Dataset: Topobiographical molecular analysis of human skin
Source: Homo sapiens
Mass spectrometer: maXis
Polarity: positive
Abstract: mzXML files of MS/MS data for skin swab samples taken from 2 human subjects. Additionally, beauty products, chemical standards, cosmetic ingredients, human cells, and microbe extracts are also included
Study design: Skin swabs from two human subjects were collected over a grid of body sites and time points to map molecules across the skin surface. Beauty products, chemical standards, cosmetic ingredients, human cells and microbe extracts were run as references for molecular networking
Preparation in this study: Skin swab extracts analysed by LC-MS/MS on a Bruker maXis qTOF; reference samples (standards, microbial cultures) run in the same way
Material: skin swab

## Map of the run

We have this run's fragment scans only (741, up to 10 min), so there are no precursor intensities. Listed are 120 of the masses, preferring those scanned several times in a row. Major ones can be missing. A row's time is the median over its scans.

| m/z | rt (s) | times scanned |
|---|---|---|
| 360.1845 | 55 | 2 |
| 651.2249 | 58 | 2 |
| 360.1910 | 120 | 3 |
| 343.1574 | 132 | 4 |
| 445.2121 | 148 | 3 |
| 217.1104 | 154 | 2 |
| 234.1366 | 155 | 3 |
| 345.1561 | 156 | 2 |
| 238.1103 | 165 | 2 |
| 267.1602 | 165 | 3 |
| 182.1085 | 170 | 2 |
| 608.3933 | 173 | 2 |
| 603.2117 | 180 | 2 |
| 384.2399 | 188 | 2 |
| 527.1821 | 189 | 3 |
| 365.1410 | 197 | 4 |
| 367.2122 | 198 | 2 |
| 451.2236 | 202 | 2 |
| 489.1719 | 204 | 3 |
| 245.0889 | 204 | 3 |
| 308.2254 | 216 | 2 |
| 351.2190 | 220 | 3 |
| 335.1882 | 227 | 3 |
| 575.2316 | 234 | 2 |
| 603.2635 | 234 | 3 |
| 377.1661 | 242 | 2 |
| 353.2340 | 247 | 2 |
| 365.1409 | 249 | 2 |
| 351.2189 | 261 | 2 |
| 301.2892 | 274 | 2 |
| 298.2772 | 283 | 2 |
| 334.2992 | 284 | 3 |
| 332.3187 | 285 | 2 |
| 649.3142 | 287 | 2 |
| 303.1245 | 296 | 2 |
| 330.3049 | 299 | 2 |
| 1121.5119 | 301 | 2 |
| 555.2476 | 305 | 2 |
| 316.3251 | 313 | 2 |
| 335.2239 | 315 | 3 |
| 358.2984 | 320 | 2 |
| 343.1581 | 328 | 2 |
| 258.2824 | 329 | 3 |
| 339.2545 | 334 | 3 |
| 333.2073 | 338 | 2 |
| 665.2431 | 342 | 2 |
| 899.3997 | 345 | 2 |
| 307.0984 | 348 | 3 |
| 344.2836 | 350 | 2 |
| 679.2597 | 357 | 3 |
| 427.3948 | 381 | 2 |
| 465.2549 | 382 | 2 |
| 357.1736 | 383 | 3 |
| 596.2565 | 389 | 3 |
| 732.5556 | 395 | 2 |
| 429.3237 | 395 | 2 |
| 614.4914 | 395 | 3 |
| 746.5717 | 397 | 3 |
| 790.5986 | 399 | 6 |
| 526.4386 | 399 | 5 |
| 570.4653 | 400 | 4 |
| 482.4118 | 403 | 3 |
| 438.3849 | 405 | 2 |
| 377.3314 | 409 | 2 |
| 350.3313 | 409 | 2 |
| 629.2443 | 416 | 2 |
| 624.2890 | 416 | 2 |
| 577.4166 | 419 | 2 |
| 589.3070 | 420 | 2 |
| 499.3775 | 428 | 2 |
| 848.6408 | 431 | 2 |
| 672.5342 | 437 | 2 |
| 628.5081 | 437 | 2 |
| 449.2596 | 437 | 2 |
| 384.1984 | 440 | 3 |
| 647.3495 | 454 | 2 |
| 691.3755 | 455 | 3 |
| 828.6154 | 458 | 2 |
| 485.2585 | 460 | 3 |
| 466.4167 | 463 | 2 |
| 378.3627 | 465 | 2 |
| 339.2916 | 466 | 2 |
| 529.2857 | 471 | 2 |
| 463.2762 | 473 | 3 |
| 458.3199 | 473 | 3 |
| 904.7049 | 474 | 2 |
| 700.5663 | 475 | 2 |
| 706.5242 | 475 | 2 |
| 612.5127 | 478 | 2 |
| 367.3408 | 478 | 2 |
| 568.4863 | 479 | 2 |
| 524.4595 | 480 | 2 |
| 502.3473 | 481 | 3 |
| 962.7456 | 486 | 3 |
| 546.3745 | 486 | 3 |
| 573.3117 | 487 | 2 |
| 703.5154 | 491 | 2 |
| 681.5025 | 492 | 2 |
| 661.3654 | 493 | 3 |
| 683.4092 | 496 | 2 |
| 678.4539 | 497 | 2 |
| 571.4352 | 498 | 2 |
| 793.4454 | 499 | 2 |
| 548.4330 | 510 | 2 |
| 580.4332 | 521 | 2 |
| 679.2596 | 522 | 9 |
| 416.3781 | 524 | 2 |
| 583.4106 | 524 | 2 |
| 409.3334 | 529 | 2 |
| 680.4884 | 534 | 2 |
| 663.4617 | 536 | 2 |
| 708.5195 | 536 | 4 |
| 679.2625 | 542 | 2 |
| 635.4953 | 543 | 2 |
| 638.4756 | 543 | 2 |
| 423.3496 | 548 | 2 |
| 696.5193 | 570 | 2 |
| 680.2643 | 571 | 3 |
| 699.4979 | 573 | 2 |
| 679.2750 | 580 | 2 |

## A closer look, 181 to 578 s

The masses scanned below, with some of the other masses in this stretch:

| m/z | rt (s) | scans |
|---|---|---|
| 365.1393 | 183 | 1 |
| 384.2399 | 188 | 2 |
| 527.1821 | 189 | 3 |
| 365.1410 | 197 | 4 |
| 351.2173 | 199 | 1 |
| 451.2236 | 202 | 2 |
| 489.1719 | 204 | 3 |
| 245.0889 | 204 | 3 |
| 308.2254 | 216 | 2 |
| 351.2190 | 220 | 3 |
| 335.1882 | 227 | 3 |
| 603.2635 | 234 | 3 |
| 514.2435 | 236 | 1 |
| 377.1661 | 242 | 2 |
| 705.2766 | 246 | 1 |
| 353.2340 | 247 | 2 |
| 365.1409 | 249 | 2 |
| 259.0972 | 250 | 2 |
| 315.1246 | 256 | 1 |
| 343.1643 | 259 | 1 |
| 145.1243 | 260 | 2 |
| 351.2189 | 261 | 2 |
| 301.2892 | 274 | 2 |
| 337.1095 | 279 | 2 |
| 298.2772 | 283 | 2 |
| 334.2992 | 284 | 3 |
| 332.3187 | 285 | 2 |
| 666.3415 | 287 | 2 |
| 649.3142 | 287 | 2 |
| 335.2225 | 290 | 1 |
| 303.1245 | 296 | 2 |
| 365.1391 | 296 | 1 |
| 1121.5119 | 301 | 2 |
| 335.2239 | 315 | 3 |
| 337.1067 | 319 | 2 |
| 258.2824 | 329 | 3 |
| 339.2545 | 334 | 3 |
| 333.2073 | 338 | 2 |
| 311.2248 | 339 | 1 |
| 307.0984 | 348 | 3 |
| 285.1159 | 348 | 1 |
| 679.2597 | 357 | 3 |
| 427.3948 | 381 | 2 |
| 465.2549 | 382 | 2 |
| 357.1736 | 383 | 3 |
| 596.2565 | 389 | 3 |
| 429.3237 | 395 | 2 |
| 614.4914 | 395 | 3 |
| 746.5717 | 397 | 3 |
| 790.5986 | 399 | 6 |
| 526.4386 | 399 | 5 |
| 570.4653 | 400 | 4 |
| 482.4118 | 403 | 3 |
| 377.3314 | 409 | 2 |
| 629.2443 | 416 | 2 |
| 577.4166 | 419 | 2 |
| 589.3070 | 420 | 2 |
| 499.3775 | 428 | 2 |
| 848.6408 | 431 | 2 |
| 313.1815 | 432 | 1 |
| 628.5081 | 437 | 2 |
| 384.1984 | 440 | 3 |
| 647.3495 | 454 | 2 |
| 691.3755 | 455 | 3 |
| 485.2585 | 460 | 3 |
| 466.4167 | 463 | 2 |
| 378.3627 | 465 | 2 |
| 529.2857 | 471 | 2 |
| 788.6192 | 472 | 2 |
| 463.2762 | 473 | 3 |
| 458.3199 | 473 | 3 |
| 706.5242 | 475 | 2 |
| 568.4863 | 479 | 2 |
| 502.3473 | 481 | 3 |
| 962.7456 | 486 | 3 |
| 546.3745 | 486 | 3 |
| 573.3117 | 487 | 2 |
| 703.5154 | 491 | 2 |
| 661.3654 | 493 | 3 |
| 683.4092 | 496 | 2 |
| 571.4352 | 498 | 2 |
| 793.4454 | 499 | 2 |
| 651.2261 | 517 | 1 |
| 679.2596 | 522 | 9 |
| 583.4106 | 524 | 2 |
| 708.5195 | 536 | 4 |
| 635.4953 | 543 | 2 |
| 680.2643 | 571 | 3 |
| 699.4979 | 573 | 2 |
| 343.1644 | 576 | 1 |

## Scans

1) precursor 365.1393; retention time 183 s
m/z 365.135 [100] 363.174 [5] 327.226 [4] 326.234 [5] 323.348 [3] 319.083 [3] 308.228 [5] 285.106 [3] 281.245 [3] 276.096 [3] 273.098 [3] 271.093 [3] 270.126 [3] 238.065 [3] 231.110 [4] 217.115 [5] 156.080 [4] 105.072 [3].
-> Tentative composition C20H22NaO5+. This ion alone may not settle the call.

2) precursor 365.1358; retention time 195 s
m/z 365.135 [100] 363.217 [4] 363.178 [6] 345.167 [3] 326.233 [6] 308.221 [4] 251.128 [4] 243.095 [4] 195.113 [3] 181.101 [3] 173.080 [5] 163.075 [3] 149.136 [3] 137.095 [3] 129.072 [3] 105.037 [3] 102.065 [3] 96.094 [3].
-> Composition C20H22NaO5+; not identified further. This ion alone may not settle the call.

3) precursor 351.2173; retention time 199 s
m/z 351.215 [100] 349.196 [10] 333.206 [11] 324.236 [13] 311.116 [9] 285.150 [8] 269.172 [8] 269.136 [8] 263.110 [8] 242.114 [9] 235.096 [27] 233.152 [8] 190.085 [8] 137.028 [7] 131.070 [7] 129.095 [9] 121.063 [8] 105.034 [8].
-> Tentative composition C20H31O5+.

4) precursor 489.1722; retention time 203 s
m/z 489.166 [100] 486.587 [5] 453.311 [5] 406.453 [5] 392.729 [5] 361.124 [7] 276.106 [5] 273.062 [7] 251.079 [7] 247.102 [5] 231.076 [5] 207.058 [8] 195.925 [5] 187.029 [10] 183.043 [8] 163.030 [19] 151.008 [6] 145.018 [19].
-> Composition C20H34KO11+; not identified further. This ion alone may not settle the call.

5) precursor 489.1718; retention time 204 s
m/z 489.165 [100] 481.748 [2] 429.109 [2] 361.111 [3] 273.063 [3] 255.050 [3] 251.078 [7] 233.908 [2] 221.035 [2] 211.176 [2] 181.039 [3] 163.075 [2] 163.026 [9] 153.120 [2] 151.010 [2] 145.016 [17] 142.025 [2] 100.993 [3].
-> Composition C20H34KO11+; not identified further. This ion alone may not settle the call.

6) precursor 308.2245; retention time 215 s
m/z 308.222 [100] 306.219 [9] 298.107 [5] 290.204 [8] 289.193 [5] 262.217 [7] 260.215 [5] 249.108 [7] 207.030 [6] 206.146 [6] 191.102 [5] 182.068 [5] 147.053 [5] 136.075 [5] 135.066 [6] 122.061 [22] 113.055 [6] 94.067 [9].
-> Tentative composition C18H30NO3+. A better scan would help confirm this.

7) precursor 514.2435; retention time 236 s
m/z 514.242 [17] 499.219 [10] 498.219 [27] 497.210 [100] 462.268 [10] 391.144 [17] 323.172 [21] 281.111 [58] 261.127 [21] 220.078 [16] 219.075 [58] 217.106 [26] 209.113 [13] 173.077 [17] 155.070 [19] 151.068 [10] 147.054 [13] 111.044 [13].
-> Tentative composition C23H36N3O10+. A better scan would help confirm this.
Assigned peaks: 111.044 C6H7O2+; 147.054 C8H7N2O+; 155.070 C8H11O3+; 209.113 C7H17N2O5+; 217.106 C10H17O5+; 219.075 C11H11N2O3+; 261.127 C19H17O+; 281.111 C13H17N2O5+; 323.172 C20H23N2O2+; 497.210 C23H33N2O10+; 514.242 C23H36N3O10+ (precursor)

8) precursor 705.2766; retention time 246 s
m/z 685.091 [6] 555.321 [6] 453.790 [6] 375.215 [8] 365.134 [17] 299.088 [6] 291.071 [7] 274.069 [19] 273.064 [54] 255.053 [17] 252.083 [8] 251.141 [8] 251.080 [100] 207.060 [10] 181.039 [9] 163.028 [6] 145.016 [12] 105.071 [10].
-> Tentative composition C30H50KO16+. This ion alone may not settle the call.
Assigned peaks: 181.039 C11H10K+; 251.080 C15H16KO+; 255.053 C17H12K+; 273.064 C17H14KO+; 291.071 C11H15O9+

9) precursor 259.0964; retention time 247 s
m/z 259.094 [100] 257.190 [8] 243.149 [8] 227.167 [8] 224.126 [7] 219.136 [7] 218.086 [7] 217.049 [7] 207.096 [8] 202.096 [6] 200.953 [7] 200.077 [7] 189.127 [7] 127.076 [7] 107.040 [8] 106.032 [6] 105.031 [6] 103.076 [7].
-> Tentative composition C13H16NaO4+. This ion alone may not settle the call.

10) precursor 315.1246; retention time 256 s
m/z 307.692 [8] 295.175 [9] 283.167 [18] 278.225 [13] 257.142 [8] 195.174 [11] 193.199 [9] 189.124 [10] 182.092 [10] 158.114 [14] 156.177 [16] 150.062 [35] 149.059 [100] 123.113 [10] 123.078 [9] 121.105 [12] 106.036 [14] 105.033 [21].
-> Tentative composition C18H19O5+. A better scan would help confirm this. Much of the strong signal is not assigned to this ion.

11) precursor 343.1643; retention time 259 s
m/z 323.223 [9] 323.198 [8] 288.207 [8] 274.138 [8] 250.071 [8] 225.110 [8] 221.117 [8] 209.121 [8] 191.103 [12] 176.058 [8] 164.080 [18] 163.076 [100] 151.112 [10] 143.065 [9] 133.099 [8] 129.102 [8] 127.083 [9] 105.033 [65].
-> Tentative composition C19H23N2O4+.
Assigned peaks: 105.033 C7H5O+; 129.102 C6H13N2O+; 133.099 C10H13+; 151.112 C10H15O+; 163.076 C10H11O2+; 191.103 C7H15N2O4+; 221.117 C13H17O3+; 225.110 C12H17O4+

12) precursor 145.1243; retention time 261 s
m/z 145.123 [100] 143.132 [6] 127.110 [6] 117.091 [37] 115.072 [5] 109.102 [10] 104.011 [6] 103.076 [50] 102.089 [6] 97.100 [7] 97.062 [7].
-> C8H17O2+; most likely C8H16O2 as [M+H]+. No structure assigned.
Assigned peaks: 97.062 C6H9O+; 97.100 C7H13+; 103.076 C5H11O2+; 109.102 C8H13+; 117.091 C6H13O2+; 127.110 C8H15O+; 145.123 C8H17O2+ (precursor)
Structure candidates for C8H16O2 [M+H]+, most likely first: Methyl heptanoate, CCCCCCC(=O)OC: 0.15; other: 0.85

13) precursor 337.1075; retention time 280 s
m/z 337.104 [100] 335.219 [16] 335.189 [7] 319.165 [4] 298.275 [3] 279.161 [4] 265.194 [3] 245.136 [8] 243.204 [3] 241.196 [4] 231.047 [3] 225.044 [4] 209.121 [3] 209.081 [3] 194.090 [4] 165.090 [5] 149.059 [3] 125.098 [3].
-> Tentative composition C18H18NaO5+. This ion alone may not settle the call.

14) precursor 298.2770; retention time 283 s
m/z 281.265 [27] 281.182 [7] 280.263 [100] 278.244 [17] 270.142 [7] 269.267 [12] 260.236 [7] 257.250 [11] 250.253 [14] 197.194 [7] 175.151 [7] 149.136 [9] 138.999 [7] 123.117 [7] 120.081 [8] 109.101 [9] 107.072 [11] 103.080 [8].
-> Tentative composition C18H36NO2+.
Assigned peaks: 109.101 C8H13+; 120.081 C8H10N+; 123.117 C9H15+; 250.253 C17H32N+; 280.263 C18H34NO+

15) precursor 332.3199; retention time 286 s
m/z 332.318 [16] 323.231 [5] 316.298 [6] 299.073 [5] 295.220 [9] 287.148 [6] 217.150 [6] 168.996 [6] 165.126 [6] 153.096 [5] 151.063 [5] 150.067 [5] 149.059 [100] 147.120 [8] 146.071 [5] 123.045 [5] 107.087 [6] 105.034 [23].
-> Tentative composition C19H42NO3+.

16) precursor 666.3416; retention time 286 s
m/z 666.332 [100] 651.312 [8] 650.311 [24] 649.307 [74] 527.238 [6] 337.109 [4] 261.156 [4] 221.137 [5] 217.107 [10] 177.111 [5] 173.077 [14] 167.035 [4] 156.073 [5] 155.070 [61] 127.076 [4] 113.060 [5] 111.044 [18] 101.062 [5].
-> C30H52NO15+; most likely C30H48O15 as [M+NH4]+. No structure assigned. Likely class: Carboxylic acids and derivatives.
Assigned peaks: 111.044 C6H7O2+; 113.060 C6H9O2+; 127.076 C7H11O2+; 155.070 C8H11O3+; 167.035 C8H7O4+; 177.111 C8H17O4+; 217.107 C10H17O5+; 221.137 C10H21O5+; 649.307 C30H49O15+; 666.332 C30H52NO15+ (precursor)
Structure candidates for C30H48O15 [M+NH4]+, most likely first: O=C1CCCCC(=O)OCCOCCOC(=O)CCCCC(=O)OCCOCCOC(=O)CCCCC(=O)OCCOCCO1 (in silico): 0.21; other: 0.79

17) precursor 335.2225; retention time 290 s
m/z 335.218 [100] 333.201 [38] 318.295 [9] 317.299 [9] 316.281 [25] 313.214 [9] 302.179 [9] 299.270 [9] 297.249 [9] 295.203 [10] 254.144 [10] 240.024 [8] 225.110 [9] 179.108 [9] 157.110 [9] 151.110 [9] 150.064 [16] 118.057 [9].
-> Tentative composition C20H31O4+. A better scan would help confirm this.

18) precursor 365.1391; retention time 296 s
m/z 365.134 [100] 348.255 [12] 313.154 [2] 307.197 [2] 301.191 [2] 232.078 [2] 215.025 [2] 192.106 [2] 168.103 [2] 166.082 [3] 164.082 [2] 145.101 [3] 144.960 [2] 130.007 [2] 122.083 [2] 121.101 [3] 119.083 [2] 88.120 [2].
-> Tentative composition C20H22NaO5+. This ion alone may not settle the call.

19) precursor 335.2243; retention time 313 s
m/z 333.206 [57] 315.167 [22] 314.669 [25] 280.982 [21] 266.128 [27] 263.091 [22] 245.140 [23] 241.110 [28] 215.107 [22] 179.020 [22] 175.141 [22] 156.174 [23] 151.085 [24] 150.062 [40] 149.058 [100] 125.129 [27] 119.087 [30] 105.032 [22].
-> Tentative composition C20H31O4+. A better scan would help confirm this.

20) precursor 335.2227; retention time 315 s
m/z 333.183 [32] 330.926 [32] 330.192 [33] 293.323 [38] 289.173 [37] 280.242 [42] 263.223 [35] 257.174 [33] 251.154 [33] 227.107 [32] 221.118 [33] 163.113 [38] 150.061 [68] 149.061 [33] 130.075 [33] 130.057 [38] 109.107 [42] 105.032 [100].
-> Tentative composition C20H31O4+. A better scan would help confirm this.

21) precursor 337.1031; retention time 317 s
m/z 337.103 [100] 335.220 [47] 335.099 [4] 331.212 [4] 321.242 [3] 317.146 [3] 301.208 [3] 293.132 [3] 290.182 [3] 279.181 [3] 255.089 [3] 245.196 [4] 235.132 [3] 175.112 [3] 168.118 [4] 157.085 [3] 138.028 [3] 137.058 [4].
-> Composition C18H18NaO5+; not identified further. This ion alone may not settle the call.

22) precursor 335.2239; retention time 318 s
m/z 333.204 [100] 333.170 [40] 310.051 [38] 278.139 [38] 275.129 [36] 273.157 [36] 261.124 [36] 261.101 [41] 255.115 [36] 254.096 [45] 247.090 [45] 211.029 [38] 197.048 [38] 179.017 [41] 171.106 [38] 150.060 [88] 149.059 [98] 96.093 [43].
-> Tentative composition C20H31O4+. A better scan would help confirm this.

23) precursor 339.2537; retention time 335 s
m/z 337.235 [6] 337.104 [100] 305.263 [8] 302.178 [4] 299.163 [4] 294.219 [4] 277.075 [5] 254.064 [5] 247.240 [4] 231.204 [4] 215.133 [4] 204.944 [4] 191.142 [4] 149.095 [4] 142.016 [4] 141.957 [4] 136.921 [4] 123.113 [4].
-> Tentative composition C18H36NaO4+. A better scan would help confirm this. Much of the strong signal is not assigned to this ion.

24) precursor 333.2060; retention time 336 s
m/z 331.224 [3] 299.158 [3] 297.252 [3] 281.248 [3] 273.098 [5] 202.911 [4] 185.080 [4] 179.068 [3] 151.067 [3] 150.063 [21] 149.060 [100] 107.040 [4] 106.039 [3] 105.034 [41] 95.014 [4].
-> Tentative composition C20H29O4+. A better scan would help confirm this.
Assigned peaks: 105.034 C7H5O+; 149.060 C9H9O2+

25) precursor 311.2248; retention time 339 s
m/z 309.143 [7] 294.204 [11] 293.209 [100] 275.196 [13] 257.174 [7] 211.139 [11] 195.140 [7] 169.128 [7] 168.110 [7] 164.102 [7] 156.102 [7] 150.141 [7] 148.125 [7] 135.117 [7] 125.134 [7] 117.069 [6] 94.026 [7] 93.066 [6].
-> C18H31O4+; most likely C18H30O4 as [M+H]+. No structure assigned.
Assigned peaks: 117.069 C9H9+; 125.134 C9H17+; 135.117 C10H15+; 257.174 C14H25O4+; 293.209 C18H29O3+

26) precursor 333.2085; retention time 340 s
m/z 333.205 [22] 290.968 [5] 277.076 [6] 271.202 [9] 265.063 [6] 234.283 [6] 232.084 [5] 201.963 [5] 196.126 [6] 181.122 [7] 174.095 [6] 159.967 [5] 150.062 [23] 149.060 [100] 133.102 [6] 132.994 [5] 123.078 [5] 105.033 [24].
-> Comes out with scan 25, and the two masses fit one molecule, C18H30O4, as [M+H]+ there and [M+Na]+ here. Without that clue: Tentative composition C20H29O4+. A better scan would help confirm this.
Assigned peaks: 105.033 C7H5O+; 123.078 C8H11O+; 133.102 C10H13+; 149.060 C9H9O2+; 181.122 C11H17O2+; 271.202 C19H27O+; 333.205 C20H29O4+ (precursor)

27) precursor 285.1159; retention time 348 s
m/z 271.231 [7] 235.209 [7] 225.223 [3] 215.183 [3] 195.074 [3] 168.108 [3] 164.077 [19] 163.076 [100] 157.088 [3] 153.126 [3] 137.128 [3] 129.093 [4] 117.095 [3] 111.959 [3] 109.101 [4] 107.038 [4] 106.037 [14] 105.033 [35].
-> Tentative composition C17H17O4+.
Assigned peaks: 105.033 C7H5O+; 163.076 C10H11O2+
Structure candidates for C17H16O4 [M+H]+, most likely first: CC(COC(=O)c1ccccc1)OC(=O)c1ccccc1: 0.49; 3-benzoyloxypropyl benzoate, O=C(OCCCOC(=O)c1ccccc1)c1ccccc1: 0.06; other: 0.45

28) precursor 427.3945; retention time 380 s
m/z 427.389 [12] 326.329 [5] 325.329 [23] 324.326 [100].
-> Tentatively carboxymethyl-dimethyl-[3-(octadecanoylamino)propyl]azanium, CCCCCCCCCCCCCCCCCC(=O)NCCC[N+](C)(C)CC(=O)[O-] or a related isomer (C25H50N2O3, [M+H]+).
Assigned peaks: 324.326 C21H42NO+; 427.389 C25H51N2O3+ (precursor)

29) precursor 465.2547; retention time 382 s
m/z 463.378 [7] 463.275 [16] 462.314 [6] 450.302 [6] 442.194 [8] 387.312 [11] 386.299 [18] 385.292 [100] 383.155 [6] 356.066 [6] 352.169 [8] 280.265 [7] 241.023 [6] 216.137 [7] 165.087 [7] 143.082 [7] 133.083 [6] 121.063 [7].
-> C20H43NaO8P+; most likely C20H43O8P as [M+Na]+. No structure assigned. This ion alone may not settle the call.
Assigned peaks: 385.292 C20H42NaO5+

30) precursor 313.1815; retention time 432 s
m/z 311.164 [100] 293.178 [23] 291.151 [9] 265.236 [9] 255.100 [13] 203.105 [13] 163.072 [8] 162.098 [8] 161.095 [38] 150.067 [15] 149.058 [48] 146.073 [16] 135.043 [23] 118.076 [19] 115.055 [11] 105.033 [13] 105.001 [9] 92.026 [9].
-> Tentative composition C20H25O3+. A better scan would help confirm this.
Assigned peaks: 105.033 C7H5O+; 115.055 C9H7+; 135.043 C8H7O2+; 149.058 C9H9O2+; 161.095 C11H13O+; 203.105 C13H15O2+; 255.100 C16H15O3+

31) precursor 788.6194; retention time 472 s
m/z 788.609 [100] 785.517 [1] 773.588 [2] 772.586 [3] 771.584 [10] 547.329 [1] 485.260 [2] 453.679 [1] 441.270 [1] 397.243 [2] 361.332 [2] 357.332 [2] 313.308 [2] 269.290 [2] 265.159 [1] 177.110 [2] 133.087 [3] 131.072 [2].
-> Tentatively the lipid PC 36:1 (C44H86NO8P, [M+H]+). A better scan would help confirm this.
Assigned peaks: 265.159 C19H21O+; 313.308 C20H41O2+; 357.332 C22H45O3+; 771.584 C44H84O8P+; 788.609 C44H87NO8P+ (precursor)

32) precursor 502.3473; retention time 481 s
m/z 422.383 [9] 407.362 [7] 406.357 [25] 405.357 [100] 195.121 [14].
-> Tentatively CCCCCCCCCCCCCCCOCCOCCOCCOCCOS(=O)(=O)O or a related isomer (C23H48O8S, [M+NH4]+).
Assigned peaks: 405.357 C23H49O5+

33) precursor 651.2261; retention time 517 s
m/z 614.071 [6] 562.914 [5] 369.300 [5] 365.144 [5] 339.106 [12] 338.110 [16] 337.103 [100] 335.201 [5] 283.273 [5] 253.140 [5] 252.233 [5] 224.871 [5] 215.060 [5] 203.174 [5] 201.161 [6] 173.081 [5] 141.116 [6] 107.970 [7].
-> Tentative composition C36H36NaO10+.
Assigned peaks: 173.081 C8H13O4+

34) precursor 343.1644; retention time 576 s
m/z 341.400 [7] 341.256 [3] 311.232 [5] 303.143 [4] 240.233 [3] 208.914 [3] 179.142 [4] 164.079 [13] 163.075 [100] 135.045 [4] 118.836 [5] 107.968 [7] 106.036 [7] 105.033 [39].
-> Tentative composition C19H23N2O4+. A better scan would help confirm this.
Assigned peaks: 105.033 C7H5O+; 163.075 C10H11O2+

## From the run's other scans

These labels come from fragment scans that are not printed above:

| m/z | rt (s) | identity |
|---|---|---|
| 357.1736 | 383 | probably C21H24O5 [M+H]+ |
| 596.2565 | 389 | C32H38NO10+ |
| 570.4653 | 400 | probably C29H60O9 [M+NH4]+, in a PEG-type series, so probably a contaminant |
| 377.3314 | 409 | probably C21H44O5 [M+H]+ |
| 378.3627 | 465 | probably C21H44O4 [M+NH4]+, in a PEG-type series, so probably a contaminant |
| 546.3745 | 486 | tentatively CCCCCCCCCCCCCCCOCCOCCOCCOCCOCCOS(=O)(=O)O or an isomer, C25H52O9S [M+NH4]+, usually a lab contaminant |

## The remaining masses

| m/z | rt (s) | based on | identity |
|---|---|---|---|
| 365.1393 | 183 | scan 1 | tentatively C20H22NaO5+ |
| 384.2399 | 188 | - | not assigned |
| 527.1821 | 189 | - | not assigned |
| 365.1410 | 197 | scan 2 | probably C20H22NaO5+ |
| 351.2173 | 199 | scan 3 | tentatively C20H31O5+ |
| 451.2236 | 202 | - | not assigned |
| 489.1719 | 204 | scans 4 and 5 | probably C20H34KO11+ |
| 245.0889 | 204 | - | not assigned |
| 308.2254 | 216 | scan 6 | tentatively C18H30NO3+ |
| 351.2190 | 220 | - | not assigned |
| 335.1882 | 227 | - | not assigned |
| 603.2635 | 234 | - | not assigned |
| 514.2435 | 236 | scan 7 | tentatively C23H36N3O10+ |
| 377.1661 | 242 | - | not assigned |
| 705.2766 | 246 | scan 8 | tentatively C30H50KO16+ |
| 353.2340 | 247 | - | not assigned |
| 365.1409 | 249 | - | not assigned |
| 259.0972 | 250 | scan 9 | tentatively C13H16NaO4+ |
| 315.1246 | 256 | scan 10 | tentatively C18H19O5+ (the spectrum may be mixed) |
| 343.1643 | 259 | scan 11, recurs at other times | tentatively C19H23N2O4+ (perhaps background, or a peak's tail) |
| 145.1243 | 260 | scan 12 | probably C8H16O2 [M+H]+ |
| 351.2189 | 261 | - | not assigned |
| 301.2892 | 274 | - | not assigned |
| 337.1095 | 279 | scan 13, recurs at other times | tentatively C18H18NaO5+ (perhaps background, or a peak's tail) |
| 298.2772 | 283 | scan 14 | tentatively C18H36NO2+ |
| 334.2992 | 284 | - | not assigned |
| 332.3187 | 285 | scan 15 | tentatively C19H42NO3+ |
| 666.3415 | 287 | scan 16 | probably C30H48O15 [M+NH4]+ |
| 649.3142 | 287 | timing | probably [M+H]+ of the molecule that gives 666.3415 (C30H48O15) |
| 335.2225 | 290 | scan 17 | tentatively C20H31O4+ |
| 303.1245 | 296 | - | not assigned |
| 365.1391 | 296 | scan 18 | tentatively C20H22NaO5+ |
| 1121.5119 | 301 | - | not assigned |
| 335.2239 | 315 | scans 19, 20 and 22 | tentatively C20H31O4+ |
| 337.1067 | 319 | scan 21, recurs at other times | probably C18H18NaO5+ (perhaps background, or a peak's tail) |
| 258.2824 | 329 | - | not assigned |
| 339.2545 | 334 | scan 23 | tentatively C18H36NaO4+ (the spectrum may be mixed) |
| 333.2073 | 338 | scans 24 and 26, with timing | tentatively C20H29O4+, though it may just be [M+Na]+ of the molecule that gives 311.2248 (C18H30O4) |
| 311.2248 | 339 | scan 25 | probably C18H30O4 [M+H]+ |
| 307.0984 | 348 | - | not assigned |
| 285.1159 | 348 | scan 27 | tentatively C17H17O4+ |
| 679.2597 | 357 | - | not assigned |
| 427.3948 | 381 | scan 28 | tentatively carboxymethyl-dimethyl-[3-(octadecanoylamino)propyl]azanium or an isomer, C25H50N2O3 [M+H]+, usually a lab contaminant |
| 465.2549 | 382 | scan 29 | probably C20H43O8P [M+Na]+ |
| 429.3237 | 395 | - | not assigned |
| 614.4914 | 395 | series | likely a PEG-type polymer or detergent, in a series 44.026 Da apart in neutral mass |
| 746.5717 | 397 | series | likely a PEG-type polymer or detergent, in a series 44.026 Da apart in neutral mass |
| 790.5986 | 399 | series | likely a PEG-type polymer or detergent, in a series 44.026 Da apart in neutral mass |
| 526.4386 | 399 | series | likely a PEG-type polymer or detergent, in a series 44.026 Da apart in neutral mass |
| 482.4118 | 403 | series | likely a PEG-type polymer or detergent, in a series 44.026 Da apart in neutral mass |
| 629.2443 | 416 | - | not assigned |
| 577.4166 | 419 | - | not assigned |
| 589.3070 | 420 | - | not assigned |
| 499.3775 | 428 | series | likely a PEG-type polymer or detergent, in a series 44.026 Da apart in neutral mass |
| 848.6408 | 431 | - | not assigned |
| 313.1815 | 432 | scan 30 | tentatively C20H25O3+ |
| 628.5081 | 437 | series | likely a PEG-type polymer or detergent, in a series 44.026 Da apart in neutral mass |
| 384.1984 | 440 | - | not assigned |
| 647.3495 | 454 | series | likely a PEG-type polymer or detergent, in a series 44.026 Da apart in neutral mass |
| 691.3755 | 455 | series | likely a PEG-type polymer or detergent, in a series 44.026 Da apart in neutral mass |
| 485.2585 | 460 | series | likely a PEG-type polymer or detergent, in a series 44.026 Da apart in neutral mass |
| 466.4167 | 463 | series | likely a PEG-type polymer or detergent, in a series 44.026 Da apart in neutral mass |
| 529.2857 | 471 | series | likely a PEG-type polymer or detergent, in a series 44.026 Da apart in neutral mass |
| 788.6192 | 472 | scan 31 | tentatively PC 36:1, C44H86NO8P [M+H]+, though it lies in a PEG-type series |
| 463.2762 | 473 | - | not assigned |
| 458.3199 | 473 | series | likely a PEG-type polymer or detergent, in a series 44.026 Da apart in neutral mass |
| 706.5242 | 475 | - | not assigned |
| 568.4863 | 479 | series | likely a PEG-type polymer or detergent, in a series 44.026 Da apart in neutral mass |
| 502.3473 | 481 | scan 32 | tentatively CCCCCCCCCCCCCCCOCCOCCOCCOCCOS(=O)(=O)O or an isomer, C23H48O8S [M+NH4]+, usually a lab contaminant |
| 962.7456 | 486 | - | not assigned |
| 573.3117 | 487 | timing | probably [M+2Na-H]+ of the molecule that gives 546.3745 (tentatively CCCCCCCCCCCCCCCOCCOCCOCCOCCOCCOS(=O)(=O)O or an isomer), usually a lab contaminant |
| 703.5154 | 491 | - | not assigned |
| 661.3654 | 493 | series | likely a PEG-type polymer or detergent, in a series 44.026 Da apart in neutral mass |
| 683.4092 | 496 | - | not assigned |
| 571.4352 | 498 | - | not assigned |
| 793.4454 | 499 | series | likely a PEG-type polymer or detergent, in a series 44.026 Da apart in neutral mass |
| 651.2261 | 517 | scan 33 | tentatively C36H36NaO10+ |
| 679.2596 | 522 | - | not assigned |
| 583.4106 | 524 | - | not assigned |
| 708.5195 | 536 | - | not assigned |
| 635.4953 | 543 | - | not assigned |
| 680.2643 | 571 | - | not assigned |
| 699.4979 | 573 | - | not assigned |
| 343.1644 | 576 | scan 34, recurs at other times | tentatively C19H23N2O4+ (perhaps background, or a peak's tail) |

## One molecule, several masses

- At 287 s, 2 masses probably come from one molecule, C30H48O15: 666.3415 [M+NH4]+ and 649.3142 [M+H]+.
- At 486 s, 2 masses probably come from one molecule, tentatively CCCCCCCCCCCCCCCOCCOCCOCCOCCOCCOS(=O)(=O)O or an isomer (C25H52O9S), usually a lab contaminant: 546.3745 [M+NH4]+ and 573.3117 [M+2Na-H]+.